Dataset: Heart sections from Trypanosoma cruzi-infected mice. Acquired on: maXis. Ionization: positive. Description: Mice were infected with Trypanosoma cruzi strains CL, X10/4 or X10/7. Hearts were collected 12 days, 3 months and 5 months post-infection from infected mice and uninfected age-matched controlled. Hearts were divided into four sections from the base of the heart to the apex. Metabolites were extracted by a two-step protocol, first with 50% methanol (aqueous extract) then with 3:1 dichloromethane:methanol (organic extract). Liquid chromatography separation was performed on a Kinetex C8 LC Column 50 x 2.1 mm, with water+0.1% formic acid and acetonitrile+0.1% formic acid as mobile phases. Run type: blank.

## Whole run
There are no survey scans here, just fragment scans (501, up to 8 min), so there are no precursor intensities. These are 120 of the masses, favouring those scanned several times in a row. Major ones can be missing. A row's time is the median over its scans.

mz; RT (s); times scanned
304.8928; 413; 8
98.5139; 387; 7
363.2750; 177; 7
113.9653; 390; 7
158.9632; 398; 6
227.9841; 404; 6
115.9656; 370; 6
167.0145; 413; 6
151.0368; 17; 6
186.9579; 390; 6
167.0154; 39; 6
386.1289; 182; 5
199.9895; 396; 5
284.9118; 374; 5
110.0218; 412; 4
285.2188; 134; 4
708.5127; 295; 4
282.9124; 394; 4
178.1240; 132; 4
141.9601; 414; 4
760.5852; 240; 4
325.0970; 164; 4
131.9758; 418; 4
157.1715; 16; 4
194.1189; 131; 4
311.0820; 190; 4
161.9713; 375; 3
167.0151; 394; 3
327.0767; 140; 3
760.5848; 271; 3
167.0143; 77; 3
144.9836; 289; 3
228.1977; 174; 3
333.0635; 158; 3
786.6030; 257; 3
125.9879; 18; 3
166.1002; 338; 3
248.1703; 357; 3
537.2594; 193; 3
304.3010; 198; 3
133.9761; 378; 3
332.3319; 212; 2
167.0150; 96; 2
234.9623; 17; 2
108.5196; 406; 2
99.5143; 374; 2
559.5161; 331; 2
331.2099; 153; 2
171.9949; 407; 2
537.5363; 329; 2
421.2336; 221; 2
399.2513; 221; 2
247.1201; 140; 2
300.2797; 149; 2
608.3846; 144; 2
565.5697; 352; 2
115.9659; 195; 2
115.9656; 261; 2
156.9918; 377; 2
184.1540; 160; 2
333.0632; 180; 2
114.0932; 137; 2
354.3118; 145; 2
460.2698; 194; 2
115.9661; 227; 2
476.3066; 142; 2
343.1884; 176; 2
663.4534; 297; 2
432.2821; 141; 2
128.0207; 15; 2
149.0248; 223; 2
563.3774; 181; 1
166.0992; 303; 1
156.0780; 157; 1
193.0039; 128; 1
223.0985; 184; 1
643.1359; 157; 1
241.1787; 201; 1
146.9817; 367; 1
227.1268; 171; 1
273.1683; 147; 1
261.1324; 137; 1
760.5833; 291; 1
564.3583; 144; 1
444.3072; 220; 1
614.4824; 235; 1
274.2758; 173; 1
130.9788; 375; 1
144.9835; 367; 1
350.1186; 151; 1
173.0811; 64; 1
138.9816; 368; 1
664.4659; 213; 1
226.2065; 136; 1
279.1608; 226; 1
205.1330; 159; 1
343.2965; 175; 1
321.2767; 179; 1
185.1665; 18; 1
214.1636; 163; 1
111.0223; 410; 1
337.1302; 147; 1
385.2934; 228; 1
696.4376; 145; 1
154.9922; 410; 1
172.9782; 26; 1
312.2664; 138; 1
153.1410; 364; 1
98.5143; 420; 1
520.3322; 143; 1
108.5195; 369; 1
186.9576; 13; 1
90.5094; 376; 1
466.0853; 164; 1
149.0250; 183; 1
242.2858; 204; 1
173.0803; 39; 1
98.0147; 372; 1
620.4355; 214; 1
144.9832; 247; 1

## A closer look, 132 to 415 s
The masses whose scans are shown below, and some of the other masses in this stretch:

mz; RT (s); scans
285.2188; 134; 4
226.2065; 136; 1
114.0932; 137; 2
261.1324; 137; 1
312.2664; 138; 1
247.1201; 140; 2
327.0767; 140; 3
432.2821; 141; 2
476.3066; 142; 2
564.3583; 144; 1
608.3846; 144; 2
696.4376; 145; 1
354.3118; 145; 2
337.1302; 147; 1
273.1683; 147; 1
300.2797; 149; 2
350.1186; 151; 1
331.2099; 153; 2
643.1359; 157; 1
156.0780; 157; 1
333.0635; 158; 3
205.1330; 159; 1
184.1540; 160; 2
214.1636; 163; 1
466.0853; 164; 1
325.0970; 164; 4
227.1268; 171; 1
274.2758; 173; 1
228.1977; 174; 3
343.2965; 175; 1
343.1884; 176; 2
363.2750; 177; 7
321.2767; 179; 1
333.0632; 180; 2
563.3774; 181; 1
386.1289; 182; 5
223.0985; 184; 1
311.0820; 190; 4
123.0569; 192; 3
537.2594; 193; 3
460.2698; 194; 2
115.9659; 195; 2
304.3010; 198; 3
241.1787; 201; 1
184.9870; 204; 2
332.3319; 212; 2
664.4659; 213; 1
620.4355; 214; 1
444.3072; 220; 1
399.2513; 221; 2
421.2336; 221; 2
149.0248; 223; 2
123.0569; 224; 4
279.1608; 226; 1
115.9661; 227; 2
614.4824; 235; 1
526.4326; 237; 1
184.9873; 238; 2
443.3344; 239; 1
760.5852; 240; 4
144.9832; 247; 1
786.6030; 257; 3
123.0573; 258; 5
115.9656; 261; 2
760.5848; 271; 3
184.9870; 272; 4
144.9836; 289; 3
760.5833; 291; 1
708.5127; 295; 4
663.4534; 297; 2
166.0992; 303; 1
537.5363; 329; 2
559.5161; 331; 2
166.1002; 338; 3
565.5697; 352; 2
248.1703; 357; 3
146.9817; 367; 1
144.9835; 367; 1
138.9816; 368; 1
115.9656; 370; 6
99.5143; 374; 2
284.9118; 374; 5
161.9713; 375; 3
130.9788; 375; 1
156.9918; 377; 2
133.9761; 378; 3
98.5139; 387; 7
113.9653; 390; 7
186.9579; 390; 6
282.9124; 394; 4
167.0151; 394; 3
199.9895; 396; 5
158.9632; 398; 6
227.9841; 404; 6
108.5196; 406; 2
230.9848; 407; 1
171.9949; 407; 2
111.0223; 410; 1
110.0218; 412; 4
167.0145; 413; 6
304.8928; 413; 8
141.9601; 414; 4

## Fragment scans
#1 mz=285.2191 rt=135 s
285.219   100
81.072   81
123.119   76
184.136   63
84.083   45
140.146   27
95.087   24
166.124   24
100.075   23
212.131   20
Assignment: Unassigned.

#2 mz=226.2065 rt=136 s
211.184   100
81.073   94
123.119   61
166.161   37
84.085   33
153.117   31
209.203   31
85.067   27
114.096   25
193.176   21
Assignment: Unknown.

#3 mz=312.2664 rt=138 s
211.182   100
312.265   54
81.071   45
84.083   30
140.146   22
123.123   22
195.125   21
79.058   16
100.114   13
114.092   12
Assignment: Ranked ion formulas (unconfirmed): C17H34N3O2+, score 0.11.

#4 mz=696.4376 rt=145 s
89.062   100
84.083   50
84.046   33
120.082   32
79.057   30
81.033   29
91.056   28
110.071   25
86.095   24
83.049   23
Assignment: Ion formula probably C30H66NO16+. The call may need more than this one scan.
Peak assignments: 81.033 C5H5O+ | 83.049 C5H7O+ | 91.056 C7H7+

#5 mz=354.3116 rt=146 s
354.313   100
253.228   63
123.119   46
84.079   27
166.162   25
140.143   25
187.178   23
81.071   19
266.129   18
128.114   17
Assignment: No confident match or formula.

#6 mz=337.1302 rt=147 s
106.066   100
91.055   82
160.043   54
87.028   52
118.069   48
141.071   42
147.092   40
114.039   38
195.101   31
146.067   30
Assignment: Unknown.

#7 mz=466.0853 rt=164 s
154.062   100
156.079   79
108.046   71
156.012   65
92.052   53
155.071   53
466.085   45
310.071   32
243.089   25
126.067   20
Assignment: [M+H]+ of C18H19N5O6S2; best candidate, uncertain: COc1cc(NS(=O)(=O)c2ccc(NS(=O)(=O)c3ccc(N)cc3)cc2)nc(OC)n1. Likely class: Benzene and substituted derivatives.
Peak assignments: 92.052 C3H10NS+ | 108.046 C6H6NO+ | 126.067 C5H8N3O+ | 154.062 C6H8N3O2+ | 155.071 C8H11O3+ | 156.012 C6H6NO2S+ | 466.085 C18H20N5O6S2+ (precursor)
Structure candidates for C18H19N5O6S2 [M+H]+, most likely first: COc1cc(NS(=O)(=O)c2ccc(NS(=O)(=O)c3ccc(N)cc3)cc2)nc(OC)n1 0.59 | COc1ncnc(NS(=O)(=O)c2ccc(NS(=O)(=O)c3ccc(N)cc3)cc2)c1OC 0.08 | something else 0.33

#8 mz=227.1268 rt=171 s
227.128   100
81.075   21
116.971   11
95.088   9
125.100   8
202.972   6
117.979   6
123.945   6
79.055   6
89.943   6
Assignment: Ion formula probably C10H20NaO4+. Another ion of the same compound would help confirm this.

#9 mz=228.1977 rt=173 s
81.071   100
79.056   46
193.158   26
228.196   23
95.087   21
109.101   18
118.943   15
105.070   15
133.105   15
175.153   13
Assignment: Ion formula probably C13H26NO2+.
Peak assignments: 79.056 C6H7+ | 81.071 C6H9+ | 95.087 C7H11+ | 105.070 C8H9+ | 109.101 C8H13+ | 193.158 C13H21O+ (loss of H2O + NH3) | 228.196 C13H26NO2+ (precursor)

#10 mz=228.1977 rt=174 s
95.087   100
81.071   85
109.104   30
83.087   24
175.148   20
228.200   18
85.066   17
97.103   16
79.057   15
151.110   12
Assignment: The ion is C13H26NO2+. A better scan would help confirm this. Some main peaks are unassigned, so the spectrum may be mixed.

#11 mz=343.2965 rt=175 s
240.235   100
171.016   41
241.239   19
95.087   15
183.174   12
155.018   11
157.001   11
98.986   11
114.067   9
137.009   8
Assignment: Ion formula probably C19H39N2O3+. Likely class: Carboxylic acids and derivatives.
Peak assignments: 183.174 C12H23O+ | 240.235 C15H30NO+

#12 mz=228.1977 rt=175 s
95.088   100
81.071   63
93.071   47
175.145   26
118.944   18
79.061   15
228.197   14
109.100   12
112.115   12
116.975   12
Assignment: Ion formula probably C13H26NO2+. Some main peaks are unassigned, so the spectrum may be mixed.

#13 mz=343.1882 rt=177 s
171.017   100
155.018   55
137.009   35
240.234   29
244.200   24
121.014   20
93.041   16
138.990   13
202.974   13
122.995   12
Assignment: Not annotated.

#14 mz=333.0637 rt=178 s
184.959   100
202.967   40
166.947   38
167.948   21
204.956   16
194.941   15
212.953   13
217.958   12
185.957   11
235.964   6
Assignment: The ion is C12H14N4NaO4S+. Another ion of the same compound would help confirm this. Some main peaks are unassigned, so the spectrum may be mixed.

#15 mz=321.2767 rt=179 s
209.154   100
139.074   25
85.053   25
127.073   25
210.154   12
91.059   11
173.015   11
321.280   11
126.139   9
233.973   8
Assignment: No confident match or formula.

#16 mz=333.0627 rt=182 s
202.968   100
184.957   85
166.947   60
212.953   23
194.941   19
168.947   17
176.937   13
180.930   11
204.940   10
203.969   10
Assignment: The ion is C12H14N4NaO4S+. Another ion of the same compound would help confirm this. Some main peaks are unassigned, so the spectrum may be mixed.

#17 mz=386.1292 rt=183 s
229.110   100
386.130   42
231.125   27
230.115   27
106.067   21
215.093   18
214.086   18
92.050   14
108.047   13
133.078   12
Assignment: C18H20N5O3S+; most likely C18H19N5O3S as [M+H]+. No structure assigned.

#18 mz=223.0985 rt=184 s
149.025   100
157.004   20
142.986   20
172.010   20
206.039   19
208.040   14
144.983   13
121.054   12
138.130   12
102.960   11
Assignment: The ion is C12H15O4+. A better scan would help confirm this. Some main peaks are unassigned, so the spectrum may be mixed.

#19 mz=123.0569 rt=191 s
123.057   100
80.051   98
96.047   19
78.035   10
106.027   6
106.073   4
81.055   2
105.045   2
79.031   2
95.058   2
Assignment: Losses from the precursor: HCN to 96.047, HNCO to 80.051, CH3NO to 78.035.

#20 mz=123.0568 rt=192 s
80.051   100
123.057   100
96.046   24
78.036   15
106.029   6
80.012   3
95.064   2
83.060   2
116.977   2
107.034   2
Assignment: Losses from the precursor: HCN to 96.046, HNCO to 80.051, CH3NO to 78.036.

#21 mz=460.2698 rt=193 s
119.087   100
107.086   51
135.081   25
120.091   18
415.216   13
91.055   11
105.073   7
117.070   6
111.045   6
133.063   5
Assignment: Ion formula probably C26H38NO6+. A better scan would help confirm this.
Peak assignments: 91.055 C7H7+ | 107.086 C8H11+ | 111.045 C6H7O2+ | 117.070 C9H9+ | 119.087 C9H11+ | 135.081 C9H11O+ | 415.216 C24H31O6+ (loss of C2H7N)

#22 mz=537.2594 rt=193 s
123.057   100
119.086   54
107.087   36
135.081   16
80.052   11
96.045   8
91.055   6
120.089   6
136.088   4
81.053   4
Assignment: Unknown.

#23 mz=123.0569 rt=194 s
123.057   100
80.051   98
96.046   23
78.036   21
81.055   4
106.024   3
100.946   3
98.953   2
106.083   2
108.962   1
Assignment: Losses from the precursor: HCN to 96.046, HNCO to 80.051, CH3NO to 78.036.

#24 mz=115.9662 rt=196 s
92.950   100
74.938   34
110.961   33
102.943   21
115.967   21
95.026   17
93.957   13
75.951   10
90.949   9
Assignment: Reads as inorganic or metal-containing ion.

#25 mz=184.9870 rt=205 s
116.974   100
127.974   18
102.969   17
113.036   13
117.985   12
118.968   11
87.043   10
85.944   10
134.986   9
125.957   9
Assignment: Reads as inorganic or metal-containing ion. A better scan would help confirm this.

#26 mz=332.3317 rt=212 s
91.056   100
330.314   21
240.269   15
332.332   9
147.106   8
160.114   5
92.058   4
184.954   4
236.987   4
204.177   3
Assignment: [M]+ of C23H42N; a weak lead is Benzyl-dimethyl-tetradecylammonium, CCCCCCCCCCCCCC[N+](C)(C)Cc1ccccc1 or something close to it. Likely class: Benzene and substituted derivatives.
Peak assignments: 91.056 C7H7+ | 240.269 C16H34N+ (loss of C7H8) | 332.332 C23H42N+ (precursor)

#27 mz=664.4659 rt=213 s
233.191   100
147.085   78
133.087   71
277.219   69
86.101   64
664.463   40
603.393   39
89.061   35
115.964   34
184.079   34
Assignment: The ion is C34H66NO11+. A better scan would help confirm this.
Peak assignments: 89.061 C4H9O2+ | 133.087 C6H13O3+ | 233.191 C16H25O+ | 277.219 C18H29O2+ | 664.463 C34H66NO11+ (precursor)

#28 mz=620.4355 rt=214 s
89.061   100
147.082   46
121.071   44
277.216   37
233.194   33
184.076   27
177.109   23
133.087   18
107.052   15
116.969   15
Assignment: Ion formula probably C32H62NO10+. A better scan would help confirm this.
Peak assignments: 89.061 C4H9O2+ | 133.087 C6H13O3+ | 147.082 C10H11O+ | 184.076 C12H10NO+ | 277.216 C18H29O2+

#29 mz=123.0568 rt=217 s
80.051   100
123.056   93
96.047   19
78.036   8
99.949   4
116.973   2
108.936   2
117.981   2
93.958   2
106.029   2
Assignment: Losses from the precursor: HCN to 96.047, HNCO to 80.051.

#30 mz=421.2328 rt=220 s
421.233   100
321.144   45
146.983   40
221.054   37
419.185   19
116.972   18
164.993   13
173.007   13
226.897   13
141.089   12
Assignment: [M+Na]+ of C18H39O7P; best candidate, uncertain: Tri(butoxyethyl)phosphate, CCCCOCCOP(=O)(OCCOCCCC)OCCOCCCC.
Peak assignments: 141.089 C6H14NaO2+ | 221.054 C6H15NaO5P+ | 321.144 C12H27NaO6P+ | 421.233 C18H39NaO7P+ (precursor)
Structure candidates for C18H39O7P [M+Na]+, most likely first: Tri(butoxyethyl)phosphate, CCCCOCCOP(=O)(OCCOCCCC)OCCOCCCC 0.69 | tris(6-hydroxyhexyl) phosphate, O=P(OCCCCCCO)(OCCCCCCO)OCCCCCCO 0.07 | tris[2-(2-methylpropoxy)ethyl] phosphate, CC(C)COCCOP(=O)(OCCOCC(C)C)OCCOCC(C)C 0.04 | something else 0.20

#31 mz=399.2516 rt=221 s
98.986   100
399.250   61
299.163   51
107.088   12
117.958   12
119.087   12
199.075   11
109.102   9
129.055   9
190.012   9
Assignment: Comes out with scan 30, and together they fit one molecule, C18H39O7P, as [M+Na]+ there and [M+H]+ here. [M+H]+ of C18H39O7P; best candidate, uncertain: Tri(butoxyethyl)phosphate, CCCCOCCOP(=O)(OCCOCCCC)OCCOCCCC.
Peak assignments: 98.986 H4O4P+ | 109.102 C8H13+ | 119.087 C9H11+ | 129.055 C6H9O3+ | 299.163 C12H28O6P+ | 399.250 C18H40O7P+ (precursor)
Structure candidates for C18H39O7P [M+H]+, most likely first: Tri(butoxyethyl)phosphate, CCCCOCCOP(=O)(OCCOCCCC)OCCOCCCC 0.56 | something else 0.44

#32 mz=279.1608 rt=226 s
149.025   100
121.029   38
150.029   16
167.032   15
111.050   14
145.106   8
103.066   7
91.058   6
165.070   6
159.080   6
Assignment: C16H23O4+; most likely C16H22O4 as [M+H]+. No structure assigned. Some main peaks are unassigned, so the spectrum may be mixed.

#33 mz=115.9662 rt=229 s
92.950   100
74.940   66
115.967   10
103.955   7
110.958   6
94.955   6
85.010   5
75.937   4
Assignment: Reads as inorganic or metal-containing ion.

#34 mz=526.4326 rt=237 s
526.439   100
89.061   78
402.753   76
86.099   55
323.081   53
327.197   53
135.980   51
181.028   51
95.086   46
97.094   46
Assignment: Unknown.

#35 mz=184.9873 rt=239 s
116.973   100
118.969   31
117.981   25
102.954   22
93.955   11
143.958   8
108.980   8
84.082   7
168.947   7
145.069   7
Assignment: Reads as inorganic or metal-containing ion.

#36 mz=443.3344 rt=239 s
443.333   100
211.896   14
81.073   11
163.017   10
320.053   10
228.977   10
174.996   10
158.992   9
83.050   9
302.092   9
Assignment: The ion is C23H48NaO6+. Another ion of the same compound would help confirm this.

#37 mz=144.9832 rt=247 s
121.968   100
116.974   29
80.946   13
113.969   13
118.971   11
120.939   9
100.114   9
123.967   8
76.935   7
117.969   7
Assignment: Reads as inorganic or metal-containing ion.

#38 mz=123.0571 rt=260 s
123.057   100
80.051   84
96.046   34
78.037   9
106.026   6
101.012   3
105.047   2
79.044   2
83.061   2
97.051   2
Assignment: Losses from the precursor: HCN to 96.046, HNCO to 80.051, CH3NO to 78.037.

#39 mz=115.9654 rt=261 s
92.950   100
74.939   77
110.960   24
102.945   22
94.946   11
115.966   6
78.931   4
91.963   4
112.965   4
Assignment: Reads as inorganic or metal-containing ion.

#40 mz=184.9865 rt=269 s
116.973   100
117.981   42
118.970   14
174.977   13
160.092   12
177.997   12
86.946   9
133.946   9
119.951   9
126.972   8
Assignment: Reads as inorganic or metal-containing ion. A better scan would help confirm this.

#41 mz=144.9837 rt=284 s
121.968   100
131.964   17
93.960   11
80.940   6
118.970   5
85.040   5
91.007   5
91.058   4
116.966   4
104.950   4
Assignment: Reads as inorganic or metal-containing ion.

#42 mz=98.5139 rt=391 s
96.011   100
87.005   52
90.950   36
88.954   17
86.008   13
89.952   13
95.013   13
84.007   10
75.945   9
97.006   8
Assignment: No confident match or formula.

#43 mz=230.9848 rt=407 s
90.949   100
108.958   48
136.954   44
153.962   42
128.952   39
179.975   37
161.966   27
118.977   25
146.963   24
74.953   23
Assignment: Reads as inorganic or metal-containing ion. A better scan would help confirm this.

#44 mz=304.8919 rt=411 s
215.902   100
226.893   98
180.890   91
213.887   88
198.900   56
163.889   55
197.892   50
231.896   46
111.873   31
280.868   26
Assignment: No annotation.

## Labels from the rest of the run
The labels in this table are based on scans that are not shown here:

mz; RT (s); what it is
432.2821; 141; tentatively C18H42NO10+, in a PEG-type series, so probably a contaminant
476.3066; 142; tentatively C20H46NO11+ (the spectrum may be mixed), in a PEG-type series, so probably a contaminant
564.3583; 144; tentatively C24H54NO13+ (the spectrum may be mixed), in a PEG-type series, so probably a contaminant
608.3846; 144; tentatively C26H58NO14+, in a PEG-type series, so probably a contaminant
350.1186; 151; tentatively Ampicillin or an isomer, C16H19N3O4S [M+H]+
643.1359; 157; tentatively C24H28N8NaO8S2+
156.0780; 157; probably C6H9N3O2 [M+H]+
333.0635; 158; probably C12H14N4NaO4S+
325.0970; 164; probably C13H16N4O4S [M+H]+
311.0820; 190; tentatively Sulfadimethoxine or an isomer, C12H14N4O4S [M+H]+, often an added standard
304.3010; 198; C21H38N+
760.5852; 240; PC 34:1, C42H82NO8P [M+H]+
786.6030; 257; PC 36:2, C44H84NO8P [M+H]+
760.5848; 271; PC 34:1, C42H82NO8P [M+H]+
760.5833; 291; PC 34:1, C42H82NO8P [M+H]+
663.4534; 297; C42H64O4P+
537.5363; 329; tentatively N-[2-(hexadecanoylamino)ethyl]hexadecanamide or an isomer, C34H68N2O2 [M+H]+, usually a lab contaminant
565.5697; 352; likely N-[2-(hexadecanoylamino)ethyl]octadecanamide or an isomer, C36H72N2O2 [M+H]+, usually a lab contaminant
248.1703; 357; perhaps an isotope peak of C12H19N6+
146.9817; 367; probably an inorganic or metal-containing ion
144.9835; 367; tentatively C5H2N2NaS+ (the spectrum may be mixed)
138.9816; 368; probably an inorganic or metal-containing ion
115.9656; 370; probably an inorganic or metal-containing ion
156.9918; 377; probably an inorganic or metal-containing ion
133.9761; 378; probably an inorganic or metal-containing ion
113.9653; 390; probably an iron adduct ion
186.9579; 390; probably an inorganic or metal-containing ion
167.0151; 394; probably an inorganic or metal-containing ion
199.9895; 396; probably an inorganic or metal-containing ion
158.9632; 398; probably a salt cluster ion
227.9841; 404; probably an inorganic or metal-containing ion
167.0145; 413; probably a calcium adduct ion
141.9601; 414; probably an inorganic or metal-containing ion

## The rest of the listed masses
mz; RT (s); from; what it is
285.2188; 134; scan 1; unassigned
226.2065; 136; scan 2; unassigned
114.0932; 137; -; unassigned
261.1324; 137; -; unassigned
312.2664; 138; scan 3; unassigned
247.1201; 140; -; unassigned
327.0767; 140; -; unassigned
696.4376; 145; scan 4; tentatively C30H66NO16+
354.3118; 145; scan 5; unassigned
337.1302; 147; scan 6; unassigned
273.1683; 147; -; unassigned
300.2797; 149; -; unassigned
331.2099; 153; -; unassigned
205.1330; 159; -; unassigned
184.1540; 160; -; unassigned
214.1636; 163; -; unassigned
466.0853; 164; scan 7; tentatively COc1cc(NS(=O)(=O)c2ccc(NS(=O)(=O)c3ccc(N)cc3)cc2)nc(OC)n1, C18H19N5O6S2 [M+H]+, often an added standard
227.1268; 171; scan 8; tentatively C10H20NaO4+
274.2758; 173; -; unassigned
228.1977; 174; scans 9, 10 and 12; tentatively C13H26NO2+
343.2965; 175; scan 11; tentatively C19H39N2O3+
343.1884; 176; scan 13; unassigned
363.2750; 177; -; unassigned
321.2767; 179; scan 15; unassigned
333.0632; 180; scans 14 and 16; probably C12H14N4NaO4S+ (the spectrum may be mixed)
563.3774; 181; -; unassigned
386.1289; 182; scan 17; probably C18H19N5O3S [M+H]+
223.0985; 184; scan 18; probably C12H15O4+ (the spectrum may be mixed)
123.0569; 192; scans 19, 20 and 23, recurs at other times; unassigned (perhaps background, or a peak's tail)
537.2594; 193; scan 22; unassigned
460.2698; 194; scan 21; tentatively C26H38NO6+
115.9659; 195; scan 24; probably an inorganic or metal-containing ion
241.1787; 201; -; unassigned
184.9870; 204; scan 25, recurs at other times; probably an inorganic or metal-containing ion (perhaps background, or a peak's tail)
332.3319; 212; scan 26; tentatively Benzyl-dimethyl-tetradecylammonium or an isomer, C23H42N [M]+, usually a lab contaminant
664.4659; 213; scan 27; probably C34H66NO11+
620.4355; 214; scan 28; tentatively C32H62NO10+
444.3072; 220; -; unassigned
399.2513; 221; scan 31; tentatively Tri(butoxyethyl)phosphate, C18H39O7P [M+H]+, usually a lab contaminant
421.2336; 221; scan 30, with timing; probably [M+Na]+ of the molecule that gives 399.2513 (tentatively Tri(butoxyethyl)phosphate), usually a lab contaminant
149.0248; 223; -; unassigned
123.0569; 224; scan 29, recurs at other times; unassigned (perhaps background, or a peak's tail)
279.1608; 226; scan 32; probably C16H22O4 [M+H]+ (the spectrum may be mixed)
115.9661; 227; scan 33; probably an inorganic or metal-containing ion
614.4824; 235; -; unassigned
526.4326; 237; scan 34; unassigned
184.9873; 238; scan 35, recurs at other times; probably an inorganic or metal-containing ion (perhaps background, or a peak's tail)
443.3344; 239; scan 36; probably C23H48NaO6+
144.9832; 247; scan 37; probably an inorganic or metal-containing ion
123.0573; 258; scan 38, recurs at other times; unassigned (perhaps background, or a peak's tail)
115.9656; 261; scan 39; probably an inorganic or metal-containing ion
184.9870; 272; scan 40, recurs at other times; probably an inorganic or metal-containing ion (perhaps background, or a peak's tail)
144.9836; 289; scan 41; probably an inorganic or metal-containing ion
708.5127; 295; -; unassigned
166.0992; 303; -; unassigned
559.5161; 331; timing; probably [M+Na]+ of the molecule that gives 537.5363 (tentatively N-[2-(hexadecanoylamino)ethyl]hexadecanamide or an isomer), usually a lab contaminant
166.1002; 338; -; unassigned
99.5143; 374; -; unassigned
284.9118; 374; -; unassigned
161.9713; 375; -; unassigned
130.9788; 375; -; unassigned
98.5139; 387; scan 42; unassigned
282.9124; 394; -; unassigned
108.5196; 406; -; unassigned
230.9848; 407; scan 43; probably an inorganic or metal-containing ion
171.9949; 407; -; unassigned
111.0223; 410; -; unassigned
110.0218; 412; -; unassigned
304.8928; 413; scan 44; unassigned

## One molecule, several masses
- At 221 s, 2 masses probably come from one molecule, tentatively Tri(butoxyethyl)phosphate (C18H39O7P), usually a lab contaminant: 399.2513 [M+H]+ and 421.2336 [M+Na]+.
- At 329 s, 2 masses probably come from one molecule, tentatively N-[2-(hexadecanoylamino)ethyl]hexadecanamide or an isomer (C34H68N2O2), usually a lab contaminant: 537.5363 [M+H]+ and 559.5161 [M+Na]+.